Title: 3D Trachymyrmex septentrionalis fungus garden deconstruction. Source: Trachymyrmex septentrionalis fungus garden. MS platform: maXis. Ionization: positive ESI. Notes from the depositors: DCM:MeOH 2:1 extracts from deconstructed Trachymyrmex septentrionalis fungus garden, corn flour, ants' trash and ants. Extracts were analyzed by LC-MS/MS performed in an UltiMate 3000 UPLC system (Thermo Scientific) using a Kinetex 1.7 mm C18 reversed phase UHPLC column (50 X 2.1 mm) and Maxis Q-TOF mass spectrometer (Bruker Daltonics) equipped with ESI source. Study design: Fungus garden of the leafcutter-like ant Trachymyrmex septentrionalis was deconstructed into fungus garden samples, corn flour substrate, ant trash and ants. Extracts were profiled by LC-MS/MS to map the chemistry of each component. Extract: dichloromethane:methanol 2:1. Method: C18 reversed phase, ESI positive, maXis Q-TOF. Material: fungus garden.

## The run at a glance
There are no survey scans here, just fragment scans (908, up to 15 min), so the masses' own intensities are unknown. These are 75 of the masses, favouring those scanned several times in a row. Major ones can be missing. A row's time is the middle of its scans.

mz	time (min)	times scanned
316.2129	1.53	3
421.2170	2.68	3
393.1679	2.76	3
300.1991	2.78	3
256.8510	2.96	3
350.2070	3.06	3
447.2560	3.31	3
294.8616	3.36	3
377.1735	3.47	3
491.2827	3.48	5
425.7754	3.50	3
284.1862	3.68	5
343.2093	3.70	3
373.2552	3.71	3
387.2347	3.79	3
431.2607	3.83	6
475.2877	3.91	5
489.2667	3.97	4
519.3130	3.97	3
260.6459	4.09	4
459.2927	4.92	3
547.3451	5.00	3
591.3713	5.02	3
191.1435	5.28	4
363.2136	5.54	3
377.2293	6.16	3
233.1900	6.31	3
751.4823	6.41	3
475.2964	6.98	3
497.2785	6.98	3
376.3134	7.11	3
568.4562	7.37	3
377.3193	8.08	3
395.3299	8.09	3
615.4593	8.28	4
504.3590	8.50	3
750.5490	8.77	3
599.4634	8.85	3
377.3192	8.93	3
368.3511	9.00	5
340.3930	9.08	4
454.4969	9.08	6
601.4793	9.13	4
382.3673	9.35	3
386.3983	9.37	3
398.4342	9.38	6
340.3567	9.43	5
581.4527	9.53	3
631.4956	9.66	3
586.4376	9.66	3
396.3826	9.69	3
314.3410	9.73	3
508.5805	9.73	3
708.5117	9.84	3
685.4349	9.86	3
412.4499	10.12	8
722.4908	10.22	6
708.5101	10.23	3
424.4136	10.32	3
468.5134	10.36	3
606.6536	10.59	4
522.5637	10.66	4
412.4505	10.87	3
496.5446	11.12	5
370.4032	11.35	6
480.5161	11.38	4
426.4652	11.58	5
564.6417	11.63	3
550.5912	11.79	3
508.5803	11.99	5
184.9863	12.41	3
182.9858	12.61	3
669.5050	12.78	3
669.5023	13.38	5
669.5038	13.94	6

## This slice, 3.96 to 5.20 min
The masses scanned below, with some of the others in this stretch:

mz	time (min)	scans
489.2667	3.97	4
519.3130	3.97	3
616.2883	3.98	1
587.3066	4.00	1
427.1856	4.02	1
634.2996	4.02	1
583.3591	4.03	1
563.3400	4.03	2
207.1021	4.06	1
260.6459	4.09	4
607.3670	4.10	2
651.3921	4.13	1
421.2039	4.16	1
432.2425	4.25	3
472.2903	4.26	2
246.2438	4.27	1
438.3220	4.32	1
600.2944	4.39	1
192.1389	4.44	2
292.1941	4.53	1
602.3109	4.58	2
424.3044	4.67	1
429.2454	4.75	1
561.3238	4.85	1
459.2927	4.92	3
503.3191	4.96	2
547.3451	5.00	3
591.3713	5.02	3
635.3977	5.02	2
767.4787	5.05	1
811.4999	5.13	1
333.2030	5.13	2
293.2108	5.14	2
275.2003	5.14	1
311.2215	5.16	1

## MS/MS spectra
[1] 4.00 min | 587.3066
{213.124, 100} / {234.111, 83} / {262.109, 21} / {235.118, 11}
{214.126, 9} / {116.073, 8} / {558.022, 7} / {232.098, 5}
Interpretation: Likely formula C30H42N4O8 ([M+H]+, ion C30H43N4O8+). This ion alone may not settle the call.
Peak assignments:
  262.109: C14H16NO4+
  235.118: C10H19O6+
  232.098: C13H14NO3+
  213.124: C10H17N2O3+

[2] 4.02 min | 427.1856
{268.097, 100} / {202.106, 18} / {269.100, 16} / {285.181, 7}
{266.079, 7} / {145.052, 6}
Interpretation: Ion formula probably C23H27N2O6+.
Peak assignments:
  268.097: C16H14NO3+

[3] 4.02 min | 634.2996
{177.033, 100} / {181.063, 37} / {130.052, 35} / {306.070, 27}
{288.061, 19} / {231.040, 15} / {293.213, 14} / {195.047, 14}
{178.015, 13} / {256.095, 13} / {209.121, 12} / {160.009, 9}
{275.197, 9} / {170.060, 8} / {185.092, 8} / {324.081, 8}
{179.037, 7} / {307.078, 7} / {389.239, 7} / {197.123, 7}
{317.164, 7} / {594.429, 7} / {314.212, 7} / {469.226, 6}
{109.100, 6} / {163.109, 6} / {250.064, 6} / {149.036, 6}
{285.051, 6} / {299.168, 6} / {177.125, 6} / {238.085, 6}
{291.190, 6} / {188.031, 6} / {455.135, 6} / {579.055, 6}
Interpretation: Ion formula probably C28H48N3O11S+.
Peak assignments:
  455.135: C16H27N2O11S+
  314.212: C20H28NO2+
  306.070: C17H12N3OS+
  299.168: C16H27O3S+
  293.213: C18H29O3+
  291.190: C17H27N2S+
  285.051: C14H9N2O5+
  275.197: C13H27N2O4+
  231.040: C11H7N2O4+
  209.121: C9H21O3S+
  195.047: C8H9N3OS+•
  188.031: C5H6N3O5+
  185.092: C8H13N2O3+
  177.125: C7H17N2O3+
  163.109: C6H15N2O3+

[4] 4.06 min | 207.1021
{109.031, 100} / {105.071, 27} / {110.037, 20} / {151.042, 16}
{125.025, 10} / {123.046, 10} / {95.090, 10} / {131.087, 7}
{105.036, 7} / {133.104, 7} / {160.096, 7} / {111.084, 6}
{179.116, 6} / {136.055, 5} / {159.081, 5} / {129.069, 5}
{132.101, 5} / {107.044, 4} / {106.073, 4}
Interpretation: Ion formula C12H15O3+; adduct and structure open. This scan alone may not settle the call. Much of the strong signal is not assigned to this ion.

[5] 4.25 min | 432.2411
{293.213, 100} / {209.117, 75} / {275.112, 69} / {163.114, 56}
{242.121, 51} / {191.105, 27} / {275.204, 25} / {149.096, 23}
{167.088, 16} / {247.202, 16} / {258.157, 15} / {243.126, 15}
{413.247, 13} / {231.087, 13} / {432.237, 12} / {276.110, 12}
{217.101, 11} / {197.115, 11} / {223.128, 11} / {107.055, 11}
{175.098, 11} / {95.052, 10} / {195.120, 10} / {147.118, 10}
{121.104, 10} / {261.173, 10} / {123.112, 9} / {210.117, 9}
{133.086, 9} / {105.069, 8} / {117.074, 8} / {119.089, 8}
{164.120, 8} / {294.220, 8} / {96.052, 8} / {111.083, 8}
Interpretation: Low-mass fragments fit 147.118 C11H15+.

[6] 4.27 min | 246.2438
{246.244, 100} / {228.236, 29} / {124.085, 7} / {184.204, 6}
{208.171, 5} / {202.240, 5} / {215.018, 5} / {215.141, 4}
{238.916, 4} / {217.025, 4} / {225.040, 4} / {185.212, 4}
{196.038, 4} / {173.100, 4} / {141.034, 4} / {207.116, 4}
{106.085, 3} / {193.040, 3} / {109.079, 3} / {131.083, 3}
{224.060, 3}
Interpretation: Ion formula C14H32NO2+; adduct and structure open. This scan alone may not settle the call.

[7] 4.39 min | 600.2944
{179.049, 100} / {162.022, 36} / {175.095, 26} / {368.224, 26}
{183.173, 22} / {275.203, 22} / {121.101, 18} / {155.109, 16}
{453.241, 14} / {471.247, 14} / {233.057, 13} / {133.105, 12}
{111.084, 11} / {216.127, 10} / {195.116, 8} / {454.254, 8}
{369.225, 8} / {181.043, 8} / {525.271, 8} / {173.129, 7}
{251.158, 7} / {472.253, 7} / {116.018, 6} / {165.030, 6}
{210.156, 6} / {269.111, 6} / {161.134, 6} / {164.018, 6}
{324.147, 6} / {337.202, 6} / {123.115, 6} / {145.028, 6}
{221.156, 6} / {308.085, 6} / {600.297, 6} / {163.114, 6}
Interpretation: Likely formula C28H45N3O9S ([M+H]+, ion C28H46N3O9S+). Class: Carboxylic acids and derivatives.
Peak assignments:
  600.297: precursor
  337.202: C19H29O5+
  269.111: C16H17N2S+
  251.158: C14H23N2S+
  233.057: C11H9N2O4+
  221.156: C14H21O2+
  181.043: C8H9N2OS+
  173.129: C8H17N2O2+
  165.030: C7H5N2O3+
  162.022: C5H8NO3S+
  161.134: C12H17+
  133.105: C7H17S+
  121.101: C9H13+
Structure candidates for C28H45N3O9S [M+H]+, most likely first:
  CCC=CCC=CC(CC(=O)CCCCCCCC(=O)O)SCC(NC(=O)CCC(N)C(=O)O)C(=O)NCC(=O)O (in silico) (10%)
  other (90%)

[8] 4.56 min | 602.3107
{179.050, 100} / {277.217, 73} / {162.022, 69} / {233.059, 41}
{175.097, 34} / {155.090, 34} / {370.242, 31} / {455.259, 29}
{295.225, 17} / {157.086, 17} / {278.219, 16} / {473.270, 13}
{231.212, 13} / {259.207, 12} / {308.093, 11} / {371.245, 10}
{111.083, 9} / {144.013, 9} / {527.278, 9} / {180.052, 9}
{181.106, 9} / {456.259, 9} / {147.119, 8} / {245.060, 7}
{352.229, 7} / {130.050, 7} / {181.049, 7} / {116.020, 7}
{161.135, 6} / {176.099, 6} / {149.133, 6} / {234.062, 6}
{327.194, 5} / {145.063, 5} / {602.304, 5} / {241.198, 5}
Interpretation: Likely formula C28H47N3O9S ([M+H]+, ion C28H48N3O9S+). Class: Carboxylic acids and derivatives.
Peak assignments:
  527.278: C26H43N2O7S+ loss of C2H5NO2
  473.270: C23H41N2O6S+
  455.259: C23H39N2O5S+
  370.242: C20H36NO3S+
  295.225: C13H31N2O5+
  277.217: C18H29O2+
  259.207: C18H27O+
  241.198: C15H29S+
  231.212: C17H27+
  175.097: C8H15O4+
  162.022: C5H8NO3S+
  157.086: C8H13O3+
  155.090: C9H15S+
  149.133: C11H17+
  144.013: C5H6NO2S+
  130.050: C5H8NO3+

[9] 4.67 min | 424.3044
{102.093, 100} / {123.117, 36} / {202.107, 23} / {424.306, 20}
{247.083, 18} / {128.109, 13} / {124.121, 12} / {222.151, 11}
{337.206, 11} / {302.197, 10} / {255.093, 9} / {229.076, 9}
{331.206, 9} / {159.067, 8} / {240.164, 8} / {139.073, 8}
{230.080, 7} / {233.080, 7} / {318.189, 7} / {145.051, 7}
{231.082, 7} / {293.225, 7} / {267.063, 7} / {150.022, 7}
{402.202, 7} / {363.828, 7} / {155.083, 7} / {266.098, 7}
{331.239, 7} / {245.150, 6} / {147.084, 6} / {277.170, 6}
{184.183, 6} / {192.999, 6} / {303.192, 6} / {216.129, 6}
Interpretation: Ion formula probably C24H42NO5+. Much of the strong signal is not assigned to this ion.

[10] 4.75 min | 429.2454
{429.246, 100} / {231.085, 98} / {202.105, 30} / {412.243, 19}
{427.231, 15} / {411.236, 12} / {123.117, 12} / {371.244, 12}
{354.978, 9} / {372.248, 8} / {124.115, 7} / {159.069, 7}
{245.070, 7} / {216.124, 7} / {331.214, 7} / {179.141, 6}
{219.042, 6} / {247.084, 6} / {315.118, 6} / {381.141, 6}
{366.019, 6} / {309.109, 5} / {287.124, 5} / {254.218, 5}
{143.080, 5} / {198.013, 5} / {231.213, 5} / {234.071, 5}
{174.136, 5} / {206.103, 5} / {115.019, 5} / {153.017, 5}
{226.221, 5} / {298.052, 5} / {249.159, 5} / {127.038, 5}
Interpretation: Neutral losses: H2O to 411.236. Low-mass fragments fit 123.117 C9H15+.

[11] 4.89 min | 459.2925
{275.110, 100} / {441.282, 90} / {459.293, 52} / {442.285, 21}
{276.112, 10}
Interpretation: Likely formula C22H44O8 ([M+Na]+, ion C22H44NaO8+).
Peak assignments:
  459.293: precursor
  441.282: C22H42NaO7+ loss of H2O
  275.110: C10H20NaO7+

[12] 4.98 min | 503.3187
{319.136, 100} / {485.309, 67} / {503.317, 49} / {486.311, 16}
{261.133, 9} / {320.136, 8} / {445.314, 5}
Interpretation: Likely formula C24H48O9 ([M+Na]+, ion C24H48NaO9+).
Peak assignments:
  503.317: precursor
  485.309: C24H46NaO8+ loss of H2O
  445.314: C22H46NaO7+ loss of C2H2O2
  319.136: C12H24NaO8+

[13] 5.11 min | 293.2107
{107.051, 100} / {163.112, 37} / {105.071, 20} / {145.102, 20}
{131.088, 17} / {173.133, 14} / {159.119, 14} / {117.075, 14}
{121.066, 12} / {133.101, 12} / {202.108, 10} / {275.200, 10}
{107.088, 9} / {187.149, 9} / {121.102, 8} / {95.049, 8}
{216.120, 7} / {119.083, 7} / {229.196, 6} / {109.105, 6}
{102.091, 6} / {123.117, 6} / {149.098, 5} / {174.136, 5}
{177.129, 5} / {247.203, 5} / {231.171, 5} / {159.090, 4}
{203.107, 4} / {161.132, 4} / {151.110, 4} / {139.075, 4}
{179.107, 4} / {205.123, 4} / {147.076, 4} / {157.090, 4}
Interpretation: Ion formula C18H29O3+; adduct and structure open. This scan alone may not settle the call. Much of the strong signal is not assigned to this ion.

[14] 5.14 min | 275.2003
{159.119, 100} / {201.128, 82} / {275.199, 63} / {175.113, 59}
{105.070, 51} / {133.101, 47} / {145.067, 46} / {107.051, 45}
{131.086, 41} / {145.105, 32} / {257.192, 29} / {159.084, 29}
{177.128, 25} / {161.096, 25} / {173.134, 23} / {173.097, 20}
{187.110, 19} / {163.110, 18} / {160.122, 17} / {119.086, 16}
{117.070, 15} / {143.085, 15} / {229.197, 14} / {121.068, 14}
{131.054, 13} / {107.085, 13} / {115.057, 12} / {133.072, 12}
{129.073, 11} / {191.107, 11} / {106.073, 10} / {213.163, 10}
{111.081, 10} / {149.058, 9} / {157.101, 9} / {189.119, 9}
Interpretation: Ion formula C18H27O2+; adduct and structure open.
Peak assignments:
  275.199: precursor
  257.192: C18H25O+ loss of H2O
  229.197: C17H25+ loss of CH2O2
  213.163: C16H21+ loss of C2H6O2
  201.128: C14H17O+ loss of C4H10O
  191.107: C12H15O2+ loss of C6H12
  177.128: C12H17O+ loss of C6H10O
  175.113: C12H15O+
  173.134: C13H17+
  173.097: C12H13O+
  161.096: C11H13O+
  157.101: C12H13+
  133.101: C10H13+
  131.086: C10H11+
  119.086: C9H11+
  117.070: C9H9+
  111.081: C7H11O+
  107.085: C8H11+
  105.070: C8H9+

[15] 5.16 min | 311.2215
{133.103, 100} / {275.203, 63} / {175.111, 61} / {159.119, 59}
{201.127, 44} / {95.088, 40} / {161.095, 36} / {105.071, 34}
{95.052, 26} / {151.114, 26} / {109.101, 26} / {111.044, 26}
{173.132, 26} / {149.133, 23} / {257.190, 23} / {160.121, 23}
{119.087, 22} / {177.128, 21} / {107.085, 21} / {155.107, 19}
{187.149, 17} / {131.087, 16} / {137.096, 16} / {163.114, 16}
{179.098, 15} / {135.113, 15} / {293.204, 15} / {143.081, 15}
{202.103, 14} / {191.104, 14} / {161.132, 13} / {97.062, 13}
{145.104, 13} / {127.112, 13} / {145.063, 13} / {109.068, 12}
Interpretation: Ion formula probably C18H31O4+. This ion alone may not settle the call. Much of the strong signal is not assigned to this ion.

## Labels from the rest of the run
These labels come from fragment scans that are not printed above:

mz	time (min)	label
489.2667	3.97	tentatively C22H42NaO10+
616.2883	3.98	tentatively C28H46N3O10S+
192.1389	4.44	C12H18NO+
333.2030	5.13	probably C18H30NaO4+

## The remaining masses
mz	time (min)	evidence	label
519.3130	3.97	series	probably an ethoxylated polymer, in a series 44.026 Da apart in neutral mass
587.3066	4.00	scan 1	probably C30H42N4O8 [M+H]+
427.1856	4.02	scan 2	tentatively C23H27N2O6+
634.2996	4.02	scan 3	tentatively C28H48N3O11S+
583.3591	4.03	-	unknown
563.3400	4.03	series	probably an ethoxylated polymer, in a series 44.026 Da apart in neutral mass
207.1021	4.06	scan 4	probably C12H15O3+ (the spectrum may be mixed)
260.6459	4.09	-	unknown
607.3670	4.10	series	probably an ethoxylated polymer, in a series 44.026 Da apart in neutral mass
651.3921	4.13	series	probably an ethoxylated polymer, in a series 44.026 Da apart in neutral mass
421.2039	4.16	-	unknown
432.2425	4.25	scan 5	unknown
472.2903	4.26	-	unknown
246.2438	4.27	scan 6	probably C14H32NO2+
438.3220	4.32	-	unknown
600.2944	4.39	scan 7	probably C28H45N3O9S [M+H]+
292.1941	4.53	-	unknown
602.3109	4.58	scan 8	probably C28H47N3O9S [M+H]+
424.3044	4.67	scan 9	tentatively C24H42NO5+ (the spectrum may be mixed)
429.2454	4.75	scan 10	unknown
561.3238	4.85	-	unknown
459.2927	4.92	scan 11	probably C22H44O8 [M+Na]+, in a PEG-type series, so probably a contaminant
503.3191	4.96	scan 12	probably C24H48O9 [M+Na]+, in a PEG-type series, so probably a contaminant
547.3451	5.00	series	probably an ethoxylated polymer, in a series 44.026 Da apart in neutral mass
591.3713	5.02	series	probably an ethoxylated polymer, in a series 44.026 Da apart in neutral mass
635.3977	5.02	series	probably an ethoxylated polymer, in a series 44.026 Da apart in neutral mass
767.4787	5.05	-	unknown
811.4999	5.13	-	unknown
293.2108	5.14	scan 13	probably C18H29O3+ (the spectrum may be mixed)
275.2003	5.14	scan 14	C18H27O2+
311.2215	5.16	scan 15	tentatively C18H31O4+ (the spectrum may be mixed)